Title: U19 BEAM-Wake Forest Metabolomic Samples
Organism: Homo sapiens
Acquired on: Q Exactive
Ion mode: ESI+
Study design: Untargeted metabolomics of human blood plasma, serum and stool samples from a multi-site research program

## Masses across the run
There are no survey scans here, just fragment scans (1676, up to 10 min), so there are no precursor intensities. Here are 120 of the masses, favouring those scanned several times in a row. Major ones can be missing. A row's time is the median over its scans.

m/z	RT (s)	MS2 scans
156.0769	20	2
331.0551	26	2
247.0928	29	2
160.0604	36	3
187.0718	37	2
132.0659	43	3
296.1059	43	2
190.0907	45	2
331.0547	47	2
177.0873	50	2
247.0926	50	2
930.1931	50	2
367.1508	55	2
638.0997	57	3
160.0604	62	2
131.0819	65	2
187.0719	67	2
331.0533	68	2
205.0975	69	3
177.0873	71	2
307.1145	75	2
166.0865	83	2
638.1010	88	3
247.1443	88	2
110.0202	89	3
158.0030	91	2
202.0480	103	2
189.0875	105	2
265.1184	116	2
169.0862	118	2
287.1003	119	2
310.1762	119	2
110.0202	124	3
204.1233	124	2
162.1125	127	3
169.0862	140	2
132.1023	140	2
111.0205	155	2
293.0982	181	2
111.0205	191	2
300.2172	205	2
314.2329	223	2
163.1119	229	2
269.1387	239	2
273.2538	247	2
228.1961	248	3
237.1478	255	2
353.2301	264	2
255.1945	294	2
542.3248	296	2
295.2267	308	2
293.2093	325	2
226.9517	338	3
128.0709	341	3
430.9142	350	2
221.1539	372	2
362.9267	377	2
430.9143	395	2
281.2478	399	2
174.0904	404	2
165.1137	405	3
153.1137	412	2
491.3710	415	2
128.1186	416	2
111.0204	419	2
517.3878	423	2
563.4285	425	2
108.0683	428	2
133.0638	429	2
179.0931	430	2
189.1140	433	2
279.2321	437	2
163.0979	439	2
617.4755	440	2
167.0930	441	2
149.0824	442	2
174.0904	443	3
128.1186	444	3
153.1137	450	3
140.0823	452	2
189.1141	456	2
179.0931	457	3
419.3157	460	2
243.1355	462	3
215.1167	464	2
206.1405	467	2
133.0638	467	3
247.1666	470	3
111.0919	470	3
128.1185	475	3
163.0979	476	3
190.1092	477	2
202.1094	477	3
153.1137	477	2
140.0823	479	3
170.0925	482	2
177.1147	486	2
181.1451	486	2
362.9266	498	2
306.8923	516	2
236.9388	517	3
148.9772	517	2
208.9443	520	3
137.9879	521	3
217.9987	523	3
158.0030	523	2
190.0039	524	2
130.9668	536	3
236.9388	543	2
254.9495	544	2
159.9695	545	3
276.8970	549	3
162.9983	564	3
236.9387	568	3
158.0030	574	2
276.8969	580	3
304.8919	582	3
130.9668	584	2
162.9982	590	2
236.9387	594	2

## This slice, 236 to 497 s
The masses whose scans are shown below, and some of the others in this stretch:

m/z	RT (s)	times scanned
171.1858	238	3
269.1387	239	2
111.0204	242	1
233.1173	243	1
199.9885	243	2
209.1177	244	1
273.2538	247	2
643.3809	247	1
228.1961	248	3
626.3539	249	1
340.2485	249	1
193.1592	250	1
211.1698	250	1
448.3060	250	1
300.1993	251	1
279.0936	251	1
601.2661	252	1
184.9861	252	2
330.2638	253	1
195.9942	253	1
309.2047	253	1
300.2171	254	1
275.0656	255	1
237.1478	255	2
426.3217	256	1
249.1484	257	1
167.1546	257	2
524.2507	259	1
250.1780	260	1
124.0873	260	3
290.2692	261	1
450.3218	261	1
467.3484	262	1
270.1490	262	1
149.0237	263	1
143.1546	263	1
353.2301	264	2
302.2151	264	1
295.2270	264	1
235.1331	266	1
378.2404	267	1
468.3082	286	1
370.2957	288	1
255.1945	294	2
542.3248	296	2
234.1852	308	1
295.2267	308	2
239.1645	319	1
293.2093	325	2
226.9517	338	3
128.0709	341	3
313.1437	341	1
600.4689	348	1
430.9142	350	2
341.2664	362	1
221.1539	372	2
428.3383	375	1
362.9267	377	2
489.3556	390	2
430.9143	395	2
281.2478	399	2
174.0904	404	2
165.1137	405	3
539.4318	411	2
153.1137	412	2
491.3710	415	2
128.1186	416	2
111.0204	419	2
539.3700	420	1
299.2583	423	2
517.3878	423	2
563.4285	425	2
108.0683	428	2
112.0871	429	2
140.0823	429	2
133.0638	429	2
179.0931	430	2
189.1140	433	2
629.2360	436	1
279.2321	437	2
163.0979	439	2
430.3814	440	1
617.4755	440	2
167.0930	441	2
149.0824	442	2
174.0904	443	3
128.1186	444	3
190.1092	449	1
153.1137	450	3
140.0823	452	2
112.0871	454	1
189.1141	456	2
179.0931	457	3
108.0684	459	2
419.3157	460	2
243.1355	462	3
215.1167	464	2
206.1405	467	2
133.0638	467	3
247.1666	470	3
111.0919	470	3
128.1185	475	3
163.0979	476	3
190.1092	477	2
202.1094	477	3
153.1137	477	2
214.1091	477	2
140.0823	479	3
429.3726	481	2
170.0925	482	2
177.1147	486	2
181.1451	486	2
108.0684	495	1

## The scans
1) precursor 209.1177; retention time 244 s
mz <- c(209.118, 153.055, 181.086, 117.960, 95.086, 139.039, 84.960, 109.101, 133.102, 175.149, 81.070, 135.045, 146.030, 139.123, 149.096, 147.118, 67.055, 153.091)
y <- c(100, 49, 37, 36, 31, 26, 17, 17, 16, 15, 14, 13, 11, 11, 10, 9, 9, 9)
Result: The ion is C12H17O3+. Confidence 0.98.
Annotated peaks: m/z 67.055 C5H7+ | m/z 81.070 C6H9+ | m/z 95.086 C7H11+ | m/z 109.101 C8H13+ | m/z 133.102 C10H13+ (loss of C2H4O3) | m/z 135.045 C8H7O2+ (loss of C4H10O) | m/z 139.039 C7H7O3+ (loss of C5H10) | m/z 147.118 C11H15+ (loss of CH2O3) | m/z 149.096 C10H13O+ (loss of C2H4O2) | m/z 153.055 C8H9O3+ (loss of C4H8) | m/z 153.091 C9H13O2+ (loss of C3H4O) | m/z 181.086 C10H13O3+ (loss of C2H4) | m/z 209.118 C12H17O3+ precursor

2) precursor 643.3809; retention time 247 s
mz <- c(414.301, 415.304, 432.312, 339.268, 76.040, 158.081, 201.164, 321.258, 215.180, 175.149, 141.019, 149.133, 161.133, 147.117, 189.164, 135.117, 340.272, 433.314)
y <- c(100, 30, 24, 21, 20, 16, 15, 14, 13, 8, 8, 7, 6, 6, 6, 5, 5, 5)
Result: Likely formula C32H51NO11 ([M+NH4]+, ion C32H55N2O11+). Confidence 0.94.
Annotated peaks: m/z 76.040 C2H6NO2+ | m/z 135.117 C10H15+ | m/z 141.019 C6H5O4+ | m/z 147.117 C11H15+ | m/z 149.133 C11H17+ | m/z 158.081 C7H12NO3+ | m/z 161.133 C12H17+ | m/z 175.149 C13H19+ | m/z 189.164 C14H21+ | m/z 201.164 C15H21+ | m/z 215.180 C16H23+ | m/z 321.258 C24H33+ | m/z 339.268 C24H35O+ | m/z 414.301 C26H40NO3+ | m/z 432.312 C26H42NO4+

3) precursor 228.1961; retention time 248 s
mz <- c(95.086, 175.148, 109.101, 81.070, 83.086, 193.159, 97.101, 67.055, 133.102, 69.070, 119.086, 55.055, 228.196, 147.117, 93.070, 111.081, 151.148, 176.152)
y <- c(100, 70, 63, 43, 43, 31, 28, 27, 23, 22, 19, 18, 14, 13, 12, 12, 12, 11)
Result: The ion is C13H26NO2+. Confidence 1.00.
Annotated peaks: m/z 55.055 C4H7+ | m/z 67.055 C5H7+ | m/z 69.070 C5H9+ | m/z 81.070 C6H9+ | m/z 83.086 C6H11+ | m/z 93.070 C7H9+ | m/z 95.086 C7H11+ | m/z 97.101 C7H13+ | m/z 109.101 C8H13+ | m/z 111.081 C7H11O+ | m/z 119.086 C9H11+ | m/z 133.102 C10H13+ | m/z 147.117 C11H15+ | m/z 151.148 C11H19+ (loss of C2H7NO2) | m/z 175.148 C13H19+ (loss of 2 H2O + NH3) | m/z 193.159 C13H21O+ (loss of H2O + NH3) | m/z 228.196 C13H26NO2+ precursor

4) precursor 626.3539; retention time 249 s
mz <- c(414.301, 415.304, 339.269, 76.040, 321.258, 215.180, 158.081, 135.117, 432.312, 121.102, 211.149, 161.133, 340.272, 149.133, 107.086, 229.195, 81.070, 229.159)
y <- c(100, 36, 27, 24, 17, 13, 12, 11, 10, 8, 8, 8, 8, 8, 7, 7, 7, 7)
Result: Elutes with scan 2, and the two masses fit one molecule, C32H51NO11, as [M+NH4]+ there and [M+H]+ here. The ion is then C32H52NO11+.
Candidates for C32H51NO11 [M+H]+, with the chance of each: Glycochenodeoxycholic acid 3-glucuronide, CC(CCC(=O)NCC(=O)O)C1CCC2C3C(O)CC4CC(OC5OC(C(=O)O)C(O)C(O)C5O)CCC4(C)C3CCC12C (17%) | CC(CCC(=O)NCC(=O)O)C1CCC2C3CCC4CC(OC5OC(C(=O)O)C(O)C(O)C5O)CCC4(C)C3CC(O)C12C (in silico) (12%) | none of these (71%)
Annotated peaks: m/z 76.040 C2H6NO2+ | m/z 81.070 C6H9+ | m/z 107.086 C8H11+ | m/z 121.102 C9H13+ | m/z 135.117 C10H15+ | m/z 149.133 C11H17+ | m/z 158.081 C7H12NO3+ | m/z 161.133 C12H17+ | m/z 211.149 C16H19+ | m/z 215.180 C16H23+ | m/z 229.159 C16H21O+ | m/z 229.195 C17H25+ | m/z 321.258 C24H33+ | m/z 339.269 C24H35O+ | m/z 414.301 C26H40NO3+ | m/z 432.312 C26H42NO4+

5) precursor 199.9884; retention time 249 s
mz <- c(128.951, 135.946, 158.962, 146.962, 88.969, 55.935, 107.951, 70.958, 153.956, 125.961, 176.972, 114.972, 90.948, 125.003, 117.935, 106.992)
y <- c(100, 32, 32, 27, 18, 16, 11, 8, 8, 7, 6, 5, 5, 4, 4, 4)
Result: Likely inorganic or metal-containing ion. Confidence 0.80.

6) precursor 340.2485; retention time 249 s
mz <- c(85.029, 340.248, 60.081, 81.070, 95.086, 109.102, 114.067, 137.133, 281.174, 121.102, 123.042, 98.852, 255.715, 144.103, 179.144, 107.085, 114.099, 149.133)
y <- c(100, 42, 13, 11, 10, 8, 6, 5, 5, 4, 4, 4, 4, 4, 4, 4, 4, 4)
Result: Level 3: CAR 12:2 | C19H33NO4 | [M+H]+.
Annotated peaks: m/z 60.081 C3H10N+ | m/z 81.070 C6H9+ | m/z 85.029 C4H5O2+ | m/z 95.086 C7H11+ | m/z 107.085 C8H11+ | m/z 109.102 C8H13+ | m/z 121.102 C9H13+ | m/z 137.133 C10H17+ | m/z 144.103 C7H14NO2+ | m/z 149.133 C11H17+ | m/z 179.144 C12H19O+ | m/z 281.174 C16H25O4+ (loss of C3H9N) | m/z 340.248 C19H34NO4+ precursor

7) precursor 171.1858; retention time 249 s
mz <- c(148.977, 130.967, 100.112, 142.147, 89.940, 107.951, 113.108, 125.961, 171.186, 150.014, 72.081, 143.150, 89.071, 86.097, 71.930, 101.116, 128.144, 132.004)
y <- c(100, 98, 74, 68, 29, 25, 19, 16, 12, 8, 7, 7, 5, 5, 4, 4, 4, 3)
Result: The ion is C10H23N2+. This scan alone may not settle the call. Much of the strong signal is not assigned to this ion.

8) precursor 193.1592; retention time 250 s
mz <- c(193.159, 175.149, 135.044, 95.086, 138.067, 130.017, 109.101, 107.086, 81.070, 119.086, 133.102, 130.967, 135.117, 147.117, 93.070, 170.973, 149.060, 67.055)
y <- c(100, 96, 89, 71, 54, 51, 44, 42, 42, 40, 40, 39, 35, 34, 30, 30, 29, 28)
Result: The ion is C13H21O+. Possibly formed in the source. Confidence 0.98.
Annotated peaks: m/z 67.055 C5H7+ | m/z 81.070 C6H9+ | m/z 93.070 C7H9+ | m/z 95.086 C7H11+ (loss of C6H10O) | m/z 107.086 C8H11+ (loss of C5H10O) | m/z 109.101 C8H13+ (loss of C5H8O) | m/z 119.086 C9H11+ (loss of C4H10O) | m/z 133.102 C10H13+ (loss of C3H8O) | m/z 135.117 C10H15+ (loss of C3H6O) | m/z 147.117 C11H15+ (loss of C2H6O) | m/z 175.149 C13H19+ (loss of H2O) | m/z 193.159 C13H21O+ precursor

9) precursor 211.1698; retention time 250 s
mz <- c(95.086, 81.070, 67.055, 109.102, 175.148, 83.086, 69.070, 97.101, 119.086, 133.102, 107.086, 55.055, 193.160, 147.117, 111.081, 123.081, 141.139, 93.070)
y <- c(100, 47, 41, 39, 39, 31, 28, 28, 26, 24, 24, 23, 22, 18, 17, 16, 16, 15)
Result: Likely the lipid FA 13:1;O (C13H24O3, [M+H-H2O]+). Confidence 0.73.
Annotated peaks: m/z 55.055 C4H7+ | m/z 67.055 C5H7+ | m/z 69.070 C5H9+ | m/z 81.070 C6H9+ | m/z 83.086 C6H11+ | m/z 93.070 C7H9+ | m/z 95.086 C7H11+ | m/z 97.101 C7H13+ | m/z 107.086 C8H11+ | m/z 109.102 C8H13+ | m/z 111.081 C7H11O+ | m/z 123.081 C8H11O+ (loss of C5H12O) | m/z 133.102 C10H13+ | m/z 147.117 C11H15+ | m/z 175.148 C13H19+ (loss of 2 H2O) | m/z 193.160 C13H21O+ (loss of H2O)

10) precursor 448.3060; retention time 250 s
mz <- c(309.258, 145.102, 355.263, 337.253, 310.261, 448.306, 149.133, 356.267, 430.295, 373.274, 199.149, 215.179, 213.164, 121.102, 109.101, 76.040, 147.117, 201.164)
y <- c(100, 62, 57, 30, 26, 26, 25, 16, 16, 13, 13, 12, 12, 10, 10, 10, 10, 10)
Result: The ion is C26H42NO5+. Confidence 1.00.
Annotated peaks: m/z 76.040 C2H6NO2+ | m/z 109.101 C8H13+ | m/z 121.102 C9H13+ | m/z 145.102 C11H13+ | m/z 147.117 C11H15+ | m/z 149.133 C11H17+ | m/z 199.149 C15H19+ | m/z 201.164 C15H21+ | m/z 213.164 C16H21+ | m/z 215.179 C16H23+ | m/z 309.258 C23H33+ | m/z 337.253 C24H33O+ | m/z 355.263 C24H35O2+ (loss of C2H7NO3) | m/z 373.274 C24H37O3+ (loss of C2H5NO2) | m/z 430.295 C26H40NO4+ (loss of H2O) | m/z 448.306 C26H42NO5+ precursor

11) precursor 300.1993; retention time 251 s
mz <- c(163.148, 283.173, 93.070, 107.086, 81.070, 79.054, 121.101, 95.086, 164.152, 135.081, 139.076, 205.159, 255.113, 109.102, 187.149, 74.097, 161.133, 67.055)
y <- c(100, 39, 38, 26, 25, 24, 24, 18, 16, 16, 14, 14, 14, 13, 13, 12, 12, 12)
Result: The ion is C16H30NO2S+. Confidence 0.93.
Annotated peaks: m/z 67.055 C5H7+ | m/z 74.097 C4H12N+ | m/z 79.054 C6H7+ | m/z 81.070 C6H9+ | m/z 93.070 C7H9+ | m/z 95.086 C7H11+ | m/z 107.086 C8H11+ | m/z 109.102 C8H13+ | m/z 121.101 C9H13+ | m/z 135.081 C9H11O+ | m/z 139.076 C8H11O2+ | m/z 161.133 C12H17+ | m/z 163.148 C12H19+ | m/z 187.149 C14H19+ | m/z 205.159 C14H21O+ | m/z 283.173 C16H27O2S+ (loss of NH3)

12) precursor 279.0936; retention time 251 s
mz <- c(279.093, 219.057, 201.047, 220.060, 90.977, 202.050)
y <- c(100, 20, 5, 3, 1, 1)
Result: Best ion formula, uncertain: C18H16OP+.

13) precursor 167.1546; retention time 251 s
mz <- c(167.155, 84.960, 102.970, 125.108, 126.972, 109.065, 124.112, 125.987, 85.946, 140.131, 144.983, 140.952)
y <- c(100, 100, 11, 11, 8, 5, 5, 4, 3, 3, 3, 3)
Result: Best ion formula, uncertain: C10H19N2+. The call may need more than this one scan.

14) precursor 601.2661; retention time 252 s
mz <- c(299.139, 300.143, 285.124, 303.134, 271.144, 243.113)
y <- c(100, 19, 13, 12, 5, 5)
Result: The ion is C33H37N4O7+. Confidence 0.95. Class: Tetrapyrroles and derivatives.
Annotated peaks: m/z 243.113 C14H15N2O2+ | m/z 271.144 C16H19N2O2+ | m/z 285.124 C16H17N2O3+ | m/z 299.139 C17H19N2O3+ | m/z 303.134 C16H19N2O4+

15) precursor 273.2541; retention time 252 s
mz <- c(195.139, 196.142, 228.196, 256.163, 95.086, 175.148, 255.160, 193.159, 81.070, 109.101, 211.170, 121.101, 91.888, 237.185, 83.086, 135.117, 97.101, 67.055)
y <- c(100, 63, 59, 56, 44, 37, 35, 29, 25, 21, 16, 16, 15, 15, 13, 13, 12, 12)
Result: Best ion formula, uncertain: C15H33N2O2+. The call may need more than this one scan. Much of the strong signal is not assigned to this ion.

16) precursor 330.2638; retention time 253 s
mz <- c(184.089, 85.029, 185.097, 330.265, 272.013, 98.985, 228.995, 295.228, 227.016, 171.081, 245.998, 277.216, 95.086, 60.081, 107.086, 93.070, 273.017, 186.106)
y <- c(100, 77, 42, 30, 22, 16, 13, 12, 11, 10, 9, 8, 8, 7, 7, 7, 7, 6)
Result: acylcarnitine; CAR 11:0; C18H35NO4; [M+H]+.
Annotated peaks: m/z 60.081 C3H10N+ | m/z 85.029 C4H5O2+ | m/z 93.070 C7H9+ | m/z 95.086 C7H11+ | m/z 107.086 C8H11+ | m/z 277.216 C18H29O2+ (loss of 2 H2O + NH3) | m/z 295.228 C18H31O3+ (loss of H2O + NH3) | m/z 330.265 C18H36NO4+ precursor

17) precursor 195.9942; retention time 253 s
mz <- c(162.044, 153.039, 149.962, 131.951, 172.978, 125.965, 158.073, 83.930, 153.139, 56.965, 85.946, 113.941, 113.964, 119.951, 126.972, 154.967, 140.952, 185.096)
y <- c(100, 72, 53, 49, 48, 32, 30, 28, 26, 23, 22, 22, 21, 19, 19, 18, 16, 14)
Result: Likely inorganic or metal-containing ion. Confidence 0.65.

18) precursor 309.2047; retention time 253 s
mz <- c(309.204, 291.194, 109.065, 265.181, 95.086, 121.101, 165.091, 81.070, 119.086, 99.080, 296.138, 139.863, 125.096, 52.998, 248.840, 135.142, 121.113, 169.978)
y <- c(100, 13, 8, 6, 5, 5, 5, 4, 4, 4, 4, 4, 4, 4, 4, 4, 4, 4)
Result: Precursor loses H2O to 291.194. Fragments with one fitting formula: 125.096 C8H13O+, 121.101 C9H13+, 119.086 C9H11+, 109.065 C7H9O+, 99.080 C6H11O+, 95.086 C7H11+, 81.070 C6H9+.

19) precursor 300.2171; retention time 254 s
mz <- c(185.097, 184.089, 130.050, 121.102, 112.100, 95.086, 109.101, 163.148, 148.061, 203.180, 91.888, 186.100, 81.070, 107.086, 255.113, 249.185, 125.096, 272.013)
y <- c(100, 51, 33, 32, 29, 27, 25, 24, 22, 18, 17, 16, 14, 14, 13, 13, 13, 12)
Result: Best ion formula, uncertain: C16H30NO4+. Confidence 0.52.
Annotated peaks: m/z 81.070 C6H9+ | m/z 95.086 C7H11+ | m/z 107.086 C8H11+ | m/z 109.101 C8H13+ | m/z 121.102 C9H13+ | m/z 125.096 C8H13O+ | m/z 163.148 C12H19+ | m/z 203.180 C15H23+

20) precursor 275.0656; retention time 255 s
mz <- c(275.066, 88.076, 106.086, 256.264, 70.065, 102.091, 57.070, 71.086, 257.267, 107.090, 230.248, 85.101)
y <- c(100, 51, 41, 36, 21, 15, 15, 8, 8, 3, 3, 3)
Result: Fragments with one fitting formula: 106.086 C4H12NO2+, 88.076 C4H10NO+, 71.086 C5H11+, 70.065 C4H8N+, 57.070 C4H9+.

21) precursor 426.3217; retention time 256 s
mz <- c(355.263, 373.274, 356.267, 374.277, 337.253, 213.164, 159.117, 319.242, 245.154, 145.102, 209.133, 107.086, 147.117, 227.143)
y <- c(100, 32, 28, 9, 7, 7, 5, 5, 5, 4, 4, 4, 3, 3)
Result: cholic acid, C24H40O5, [M+NH4]+, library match (level 2). SMILES CC(CCC(=O)O)C1CCC2C3C(O)CC4CC(O)CCC4(C)C3CC(O)C12C.
Annotated peaks: m/z 107.086 C8H11+ | m/z 145.102 C11H13+ | m/z 147.117 C11H15+ | m/z 159.117 C12H15+ | m/z 209.133 C16H17+ | m/z 213.164 C16H21+ | m/z 227.143 C16H19O+ | m/z 337.253 C24H33O+ | m/z 355.263 C24H35O2+ | m/z 373.274 C24H37O3+ (loss of 2 H2O + NH3)

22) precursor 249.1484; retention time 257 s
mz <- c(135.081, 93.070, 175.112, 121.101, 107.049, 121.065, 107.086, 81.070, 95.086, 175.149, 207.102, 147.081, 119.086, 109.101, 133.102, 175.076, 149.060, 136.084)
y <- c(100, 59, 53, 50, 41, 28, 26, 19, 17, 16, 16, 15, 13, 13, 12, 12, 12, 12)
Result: Likely formula C15H20O3 ([M+H]+, ion C15H21O3+). Confidence 0.94.
Annotated peaks: m/z 81.070 C6H9+ | m/z 93.070 C7H9+ | m/z 95.086 C7H11+ | m/z 107.049 C7H7O+ | m/z 107.086 C8H11+ | m/z 109.101 C8H13+ | m/z 119.086 C9H11+ | m/z 121.065 C8H9O+ | m/z 121.101 C9H13+ | m/z 133.102 C10H13+ | m/z 135.081 C9H11O+ | m/z 147.081 C10H11O+ | m/z 149.060 C9H9O2+ | m/z 175.076 C11H11O2+ (loss of C4H10O) | m/z 175.112 C12H15O+ (loss of C3H6O2) | m/z 175.149 C13H19+ (loss of C2H2O3) | m/z 207.102 C12H15O3+ (loss of C3H6)

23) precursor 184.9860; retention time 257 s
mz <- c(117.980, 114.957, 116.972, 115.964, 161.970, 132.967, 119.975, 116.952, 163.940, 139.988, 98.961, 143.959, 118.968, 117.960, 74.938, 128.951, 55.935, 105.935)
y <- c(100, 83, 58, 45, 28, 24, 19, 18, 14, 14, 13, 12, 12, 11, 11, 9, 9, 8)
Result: Likely inorganic or metal-containing ion. Confidence 0.80.

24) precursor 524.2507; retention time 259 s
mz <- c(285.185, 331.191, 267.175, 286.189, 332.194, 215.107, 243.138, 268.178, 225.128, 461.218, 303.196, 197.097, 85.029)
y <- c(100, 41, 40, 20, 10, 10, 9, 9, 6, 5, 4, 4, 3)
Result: Likely formula C26H34O10 ([M+NH4]+, ion C26H38NO10+). Confidence 0.88.
Annotated peaks: m/z 215.107 C14H15O2+ | m/z 225.128 C16H17O+ | m/z 243.138 C16H19O2+ | m/z 267.175 C19H23O+ | m/z 285.185 C19H25O2+ | m/z 303.196 C19H27O3+ | m/z 331.191 C20H27O4+ | m/z 461.218 C25H33O8+ (loss of CH5NO2)

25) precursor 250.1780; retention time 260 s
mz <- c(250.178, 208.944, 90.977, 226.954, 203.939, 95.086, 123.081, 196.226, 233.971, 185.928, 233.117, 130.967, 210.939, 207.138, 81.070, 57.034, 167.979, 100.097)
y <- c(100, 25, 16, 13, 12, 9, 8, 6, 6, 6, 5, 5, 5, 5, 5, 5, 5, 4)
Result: The ion is C13H25NNaO2+. Another ion of the same compound would help confirm this.

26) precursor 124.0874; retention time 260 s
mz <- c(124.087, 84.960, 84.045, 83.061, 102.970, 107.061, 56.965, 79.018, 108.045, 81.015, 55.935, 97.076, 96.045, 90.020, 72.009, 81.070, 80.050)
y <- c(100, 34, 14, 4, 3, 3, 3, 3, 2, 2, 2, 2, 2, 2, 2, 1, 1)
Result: Best ion formula, uncertain: C6H10N3+. The call may need more than this one scan.

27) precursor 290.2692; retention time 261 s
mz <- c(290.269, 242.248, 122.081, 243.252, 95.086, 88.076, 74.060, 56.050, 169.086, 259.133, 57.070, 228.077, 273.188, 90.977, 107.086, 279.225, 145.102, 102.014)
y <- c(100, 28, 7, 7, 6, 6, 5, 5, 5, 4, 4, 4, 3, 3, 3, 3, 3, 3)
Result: Likely formula C16H35NO3 ([M+H]+, ion C16H36NO3+). Confidence 0.71.
Annotated peaks: m/z 56.050 C3H6N+ | m/z 57.070 C4H9+ | m/z 74.060 C3H8NO+ | m/z 88.076 C4H10NO+ | m/z 95.086 C7H11+ | m/z 107.086 C8H11+ | m/z 122.081 C4H12NO3+ | m/z 242.248 C15H32NO+ (loss of CH4O2) | m/z 290.269 C16H36NO3+ precursor

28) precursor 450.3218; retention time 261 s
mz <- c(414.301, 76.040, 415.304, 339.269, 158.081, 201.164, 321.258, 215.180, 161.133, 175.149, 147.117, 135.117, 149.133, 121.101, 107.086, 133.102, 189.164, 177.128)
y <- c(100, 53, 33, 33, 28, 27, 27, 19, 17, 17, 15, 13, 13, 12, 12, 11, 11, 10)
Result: Neutral formula C26H43NO5 ([M+H]+); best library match Glycoursodeoxycholic acid, SMILES CC(CCC(=O)NCC(=O)O)C1CCC2C3C(O)CC4CC(O)CCC4(C)C3CCC12C.
Annotated peaks: m/z 76.040 C2H6NO2+ | m/z 107.086 C8H11+ | m/z 121.101 C9H13+ | m/z 133.102 C10H13+ | m/z 135.117 C10H15+ | m/z 147.117 C11H15+ | m/z 149.133 C11H17+ | m/z 158.081 C7H12NO3+ (*C(C)CCC(=O)NCC(=O)O) | m/z 161.133 C12H17+ | m/z 175.149 C13H19+ | m/z 177.128 C12H17O+ | m/z 189.164 C14H21+ | m/z 201.164 C15H21+ | m/z 215.180 C16H23+ | m/z 321.258 C24H33+ | m/z 339.269 C24H35O+ | m/z 414.301 C26H40NO3+ (loss of 2 H2O)

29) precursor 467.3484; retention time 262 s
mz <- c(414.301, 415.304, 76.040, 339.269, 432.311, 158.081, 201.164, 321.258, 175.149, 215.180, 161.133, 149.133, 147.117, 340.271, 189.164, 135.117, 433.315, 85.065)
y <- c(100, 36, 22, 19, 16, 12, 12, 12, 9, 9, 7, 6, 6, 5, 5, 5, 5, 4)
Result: Comes out with scan 28, and the two masses fit one molecule, C26H43NO5, as [M+H]+ there and [M+NH4]+ here. Likely Glycoursodeoxycholic acid, CC(CCC(=O)NCC(=O)O)C1CCC2C3C(O)CC4CC(O)CCC4(C)C3CCC12C or a close isomer (C26H43NO5, [M+NH4]+). Confidence 0.84.
Annotated peaks: m/z 76.040 C2H6NO2+ | m/z 85.065 C5H9O+ | m/z 135.117 C10H15+ | m/z 147.117 C11H15+ | m/z 149.133 C11H17+ | m/z 158.081 C7H12NO3+ | m/z 161.133 C12H17+ | m/z 175.149 C13H19+ | m/z 189.164 C14H21+ | m/z 201.164 C15H21+ | m/z 215.180 C16H23+ | m/z 321.258 C24H33+ | m/z 339.269 C24H35O+ | m/z 414.301 C26H40NO3+ (loss of 2 H2O + NH3) | m/z 432.311 C26H42NO4+ (loss of H2O + NH3)

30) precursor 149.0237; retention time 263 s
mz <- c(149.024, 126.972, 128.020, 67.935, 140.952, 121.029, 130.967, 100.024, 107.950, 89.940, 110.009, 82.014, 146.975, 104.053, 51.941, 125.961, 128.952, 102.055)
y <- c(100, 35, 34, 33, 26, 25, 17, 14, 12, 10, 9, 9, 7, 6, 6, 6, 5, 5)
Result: Best ion formula, uncertain: C8H5O3+. This scan alone may not settle the call. Much of the strong signal is not assigned to this ion.

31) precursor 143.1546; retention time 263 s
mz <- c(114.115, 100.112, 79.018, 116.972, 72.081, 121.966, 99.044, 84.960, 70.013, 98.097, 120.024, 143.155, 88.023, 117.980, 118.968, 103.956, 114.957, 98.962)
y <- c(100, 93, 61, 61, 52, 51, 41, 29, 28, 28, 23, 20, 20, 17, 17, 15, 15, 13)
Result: Best ion formula, uncertain: C8H19N2+. Much of the strong signal is not assigned to this ion.

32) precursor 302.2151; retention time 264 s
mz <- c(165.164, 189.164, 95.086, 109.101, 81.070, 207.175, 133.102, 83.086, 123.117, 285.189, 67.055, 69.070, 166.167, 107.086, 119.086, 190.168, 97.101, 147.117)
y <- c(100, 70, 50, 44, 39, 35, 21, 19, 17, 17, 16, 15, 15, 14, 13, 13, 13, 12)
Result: Best ion formula, uncertain: C16H32NO2S+. Confidence 0.81.
Annotated peaks: m/z 67.055 C5H7+ | m/z 69.070 C5H9+ | m/z 81.070 C6H9+ | m/z 83.086 C6H11+ | m/z 95.086 C7H11+ | m/z 97.101 C7H13+ | m/z 107.086 C8H11+ | m/z 109.101 C8H13+ | m/z 119.086 C9H11+ | m/z 123.117 C9H15+ | m/z 133.102 C10H13+ | m/z 147.117 C11H15+ | m/z 165.164 C12H21+ | m/z 189.164 C14H21+ | m/z 207.175 C14H23O+ | m/z 285.189 C16H29O2S+ (loss of NH3)

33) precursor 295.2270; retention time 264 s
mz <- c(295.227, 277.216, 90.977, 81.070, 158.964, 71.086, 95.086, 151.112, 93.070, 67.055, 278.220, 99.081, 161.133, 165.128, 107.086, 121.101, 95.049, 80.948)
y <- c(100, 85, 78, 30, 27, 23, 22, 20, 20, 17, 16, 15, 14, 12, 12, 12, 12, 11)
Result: Likely formula C18H30O3 ([M+H]+, ion C18H31O3+). Confidence 0.83.
Annotated peaks: m/z 67.055 C5H7+ | m/z 71.086 C5H11+ | m/z 81.070 C6H9+ | m/z 93.070 C7H9+ | m/z 95.049 C6H7O+ | m/z 95.086 C7H11+ | m/z 99.081 C6H11O+ | m/z 107.086 C8H11+ | m/z 121.101 C9H13+ | m/z 151.112 C10H15O+ | m/z 161.133 C12H17+ | m/z 165.128 C11H17O+ | m/z 277.216 C18H29O2+ (loss of H2O) | m/z 295.227 C18H31O3+ precursor

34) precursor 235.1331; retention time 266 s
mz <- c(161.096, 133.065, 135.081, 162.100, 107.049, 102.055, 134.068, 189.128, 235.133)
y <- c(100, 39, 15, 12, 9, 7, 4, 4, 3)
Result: Likely formula C14H18O3 ([M+H]+, ion C14H19O3+). Confidence 0.76.
Annotated peaks: m/z 107.049 C7H7O+ | m/z 133.065 C9H9O+ | m/z 135.081 C9H11O+ | m/z 161.096 C11H13O+ (loss of C3H6O2) | m/z 235.133 C14H19O3+ precursor

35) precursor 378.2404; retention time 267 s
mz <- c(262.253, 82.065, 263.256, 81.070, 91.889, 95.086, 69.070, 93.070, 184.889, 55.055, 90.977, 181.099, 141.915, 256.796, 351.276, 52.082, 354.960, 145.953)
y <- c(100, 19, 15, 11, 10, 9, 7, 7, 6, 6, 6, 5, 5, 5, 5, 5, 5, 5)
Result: The ion is C18H37NO5P+. This scan alone may not settle the call. Much of the strong signal is not assigned to this ion.

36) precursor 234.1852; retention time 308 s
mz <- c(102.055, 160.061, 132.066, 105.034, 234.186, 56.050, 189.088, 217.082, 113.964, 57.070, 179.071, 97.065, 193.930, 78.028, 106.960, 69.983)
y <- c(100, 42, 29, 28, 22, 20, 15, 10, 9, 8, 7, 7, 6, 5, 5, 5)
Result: Best ion formula, uncertain: C15H24NO+. This scan alone may not settle the call. Much of the strong signal is not assigned to this ion.

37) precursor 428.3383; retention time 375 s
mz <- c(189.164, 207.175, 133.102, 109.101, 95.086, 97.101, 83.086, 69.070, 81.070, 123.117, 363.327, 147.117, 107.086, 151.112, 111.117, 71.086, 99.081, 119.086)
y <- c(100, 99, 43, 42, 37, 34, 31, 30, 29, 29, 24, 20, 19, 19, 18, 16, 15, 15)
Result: Best ion formula, uncertain: C24H46NO5+. Another ion of the same compound would help confirm this. Confidence 0.55.
Annotated peaks: m/z 69.070 C5H9+ | m/z 71.086 C5H11+ | m/z 81.070 C6H9+ | m/z 83.086 C6H11+ | m/z 95.086 C7H11+ | m/z 97.101 C7H13+ | m/z 99.081 C6H11O+ | m/z 107.086 C8H11+ | m/z 109.101 C8H13+ | m/z 111.117 C8H15+ | m/z 119.086 C9H11+ | m/z 123.117 C9H15+ | m/z 133.102 C10H13+ | m/z 147.117 C11H15+ | m/z 151.112 C10H15O+ | m/z 189.164 C14H21+ | m/z 207.175 C14H23O+

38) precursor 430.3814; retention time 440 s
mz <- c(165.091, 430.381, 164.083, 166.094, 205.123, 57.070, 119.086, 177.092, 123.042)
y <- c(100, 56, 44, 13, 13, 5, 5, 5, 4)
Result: Fragments with one fitting formula: 165.091 C10H13O2+, 119.086 C9H11+, 57.070 C4H9+. Formula candidates: C25H53NO2P+ 0.09.

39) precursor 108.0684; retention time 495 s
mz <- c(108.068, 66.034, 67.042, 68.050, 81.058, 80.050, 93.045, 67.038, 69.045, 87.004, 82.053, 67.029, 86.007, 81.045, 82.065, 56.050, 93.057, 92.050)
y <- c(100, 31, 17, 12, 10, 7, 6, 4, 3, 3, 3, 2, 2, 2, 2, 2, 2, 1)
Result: Precursor loses HCN to 81.058. Fragments with one fitting formula: 93.045 C5H5N2+, 81.045 C4H5N2+, 80.050 C5H6N+, 69.045 C3H5N2+, 68.050 C4H6N+, 67.029 C3H3N2+, 66.034 C4H4N+.

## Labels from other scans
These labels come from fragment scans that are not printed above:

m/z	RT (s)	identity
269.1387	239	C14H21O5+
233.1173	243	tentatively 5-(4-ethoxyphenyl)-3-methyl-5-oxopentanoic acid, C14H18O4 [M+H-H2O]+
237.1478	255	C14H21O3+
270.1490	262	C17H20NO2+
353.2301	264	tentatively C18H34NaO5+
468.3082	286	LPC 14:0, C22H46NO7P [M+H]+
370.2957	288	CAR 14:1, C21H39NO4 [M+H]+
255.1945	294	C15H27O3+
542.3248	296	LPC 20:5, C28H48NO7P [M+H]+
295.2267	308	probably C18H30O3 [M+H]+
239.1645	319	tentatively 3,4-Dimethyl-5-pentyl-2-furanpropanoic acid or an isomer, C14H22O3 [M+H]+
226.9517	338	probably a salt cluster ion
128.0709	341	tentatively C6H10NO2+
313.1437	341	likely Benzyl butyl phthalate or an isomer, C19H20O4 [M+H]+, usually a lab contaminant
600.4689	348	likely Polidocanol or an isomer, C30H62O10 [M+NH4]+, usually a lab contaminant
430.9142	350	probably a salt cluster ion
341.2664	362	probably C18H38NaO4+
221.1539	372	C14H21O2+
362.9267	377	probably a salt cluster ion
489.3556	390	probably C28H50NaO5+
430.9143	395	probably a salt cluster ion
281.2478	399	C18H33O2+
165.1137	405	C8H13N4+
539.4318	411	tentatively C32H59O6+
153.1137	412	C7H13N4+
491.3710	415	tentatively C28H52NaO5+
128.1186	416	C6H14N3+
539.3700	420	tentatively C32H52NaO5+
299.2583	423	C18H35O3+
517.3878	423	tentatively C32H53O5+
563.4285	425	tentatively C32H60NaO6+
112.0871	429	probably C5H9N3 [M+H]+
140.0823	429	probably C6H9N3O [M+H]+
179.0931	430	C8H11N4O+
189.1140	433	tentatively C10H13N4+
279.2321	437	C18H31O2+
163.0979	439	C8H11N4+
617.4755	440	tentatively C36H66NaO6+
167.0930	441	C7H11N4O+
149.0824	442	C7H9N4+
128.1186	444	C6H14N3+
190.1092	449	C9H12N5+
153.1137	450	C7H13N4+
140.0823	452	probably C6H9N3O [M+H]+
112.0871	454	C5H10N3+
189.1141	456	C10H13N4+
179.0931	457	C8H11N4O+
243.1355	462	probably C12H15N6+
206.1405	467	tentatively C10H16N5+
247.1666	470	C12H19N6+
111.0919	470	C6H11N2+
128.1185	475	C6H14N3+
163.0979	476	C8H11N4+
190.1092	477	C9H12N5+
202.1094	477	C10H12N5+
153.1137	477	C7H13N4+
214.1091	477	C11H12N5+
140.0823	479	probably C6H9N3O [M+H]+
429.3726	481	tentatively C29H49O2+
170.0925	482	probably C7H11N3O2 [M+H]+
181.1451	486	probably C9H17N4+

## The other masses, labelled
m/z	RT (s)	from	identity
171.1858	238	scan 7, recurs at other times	probably C10H23N2+ (the spectrum may be mixed) (perhaps background, or a peak's tail)
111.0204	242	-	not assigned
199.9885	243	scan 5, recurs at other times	probably an inorganic or metal-containing ion (perhaps background, or a peak's tail)
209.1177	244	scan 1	C12H17O3+
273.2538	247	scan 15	tentatively C15H33N2O2+ (the spectrum may be mixed)
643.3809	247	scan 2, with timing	probably [M+NH4]+ of the molecule that gives 626.3539 (C32H51NO11)
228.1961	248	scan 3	C13H26NO2+
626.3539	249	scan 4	probably C32H51NO11 [M+H]+
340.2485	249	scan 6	CAR 12:2, C19H33NO4 [M+H]+
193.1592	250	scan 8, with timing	probably [M+H-2H2O]+ of the molecule that gives 211.1698 (likely FA 13:1;O)
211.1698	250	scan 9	likely FA 13:1;O, C13H24O3 [M+H-H2O]+
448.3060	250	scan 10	C26H42NO5+
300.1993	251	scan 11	C16H30NO2S+
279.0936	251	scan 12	tentatively C18H16OP+
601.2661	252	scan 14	C33H37N4O7+
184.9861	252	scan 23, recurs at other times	probably an inorganic or metal-containing ion (perhaps background, or a peak's tail)
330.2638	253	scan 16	CAR 11:0, C18H35NO4 [M+H]+
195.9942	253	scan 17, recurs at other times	probably an inorganic or metal-containing ion (perhaps background, or a peak's tail)
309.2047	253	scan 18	not assigned
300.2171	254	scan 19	tentatively C16H30NO4+
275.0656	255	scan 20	not assigned
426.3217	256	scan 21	putatively cholic acid, C24H40O5 [M+NH4]+
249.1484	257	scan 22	probably C15H20O3 [M+H]+
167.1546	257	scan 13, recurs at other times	tentatively C10H19N2+ (perhaps background, or a peak's tail)
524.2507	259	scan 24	probably C26H34O10 [M+NH4]+
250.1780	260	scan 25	probably C13H25NNaO2+
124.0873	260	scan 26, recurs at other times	tentatively C6H10N3+ (perhaps background, or a peak's tail)
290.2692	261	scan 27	probably C16H35NO3 [M+H]+
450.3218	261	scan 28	putatively Glycoursodeoxycholic acid, C26H43NO5 [M+H]+
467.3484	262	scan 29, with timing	probably [M+NH4]+ of the molecule that gives 450.3218 (putatively Glycoursodeoxycholic acid)
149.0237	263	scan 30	tentatively C8H5O3+ (the spectrum may be mixed)
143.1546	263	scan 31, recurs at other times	tentatively C8H19N2+ (the spectrum may be mixed) (perhaps background, or a peak's tail)
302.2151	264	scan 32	tentatively C16H32NO2S+
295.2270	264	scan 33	probably C18H30O3 [M+H]+
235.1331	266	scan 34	probably C14H18O3 [M+H]+
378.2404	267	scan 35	probably C18H37NO5P+ (the spectrum may be mixed)
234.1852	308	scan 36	tentatively C15H24NO+ (the spectrum may be mixed)
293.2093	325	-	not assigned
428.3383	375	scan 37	tentatively C24H46NO5+
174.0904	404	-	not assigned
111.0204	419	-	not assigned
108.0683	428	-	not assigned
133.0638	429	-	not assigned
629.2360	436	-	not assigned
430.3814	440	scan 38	not assigned
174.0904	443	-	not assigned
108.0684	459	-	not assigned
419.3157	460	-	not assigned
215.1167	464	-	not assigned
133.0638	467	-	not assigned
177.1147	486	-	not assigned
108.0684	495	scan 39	not assigned

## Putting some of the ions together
- At 249 s, 2 masses probably come from one molecule, C32H51NO11: 626.3539 [M+H]+ and 643.3809 [M+NH4]+.
- At 250 s, 2 masses probably come from one molecule, likely FA 13:1;O (C13H24O3): 211.1698 [M+H-H2O]+ and 193.1592 [M+H-2H2O]+.
- At 261 s, 2 masses probably come from one molecule, putatively Glycoursodeoxycholic acid (C26H43NO5): 450.3218 [M+H]+ and 467.3484 [M+NH4]+.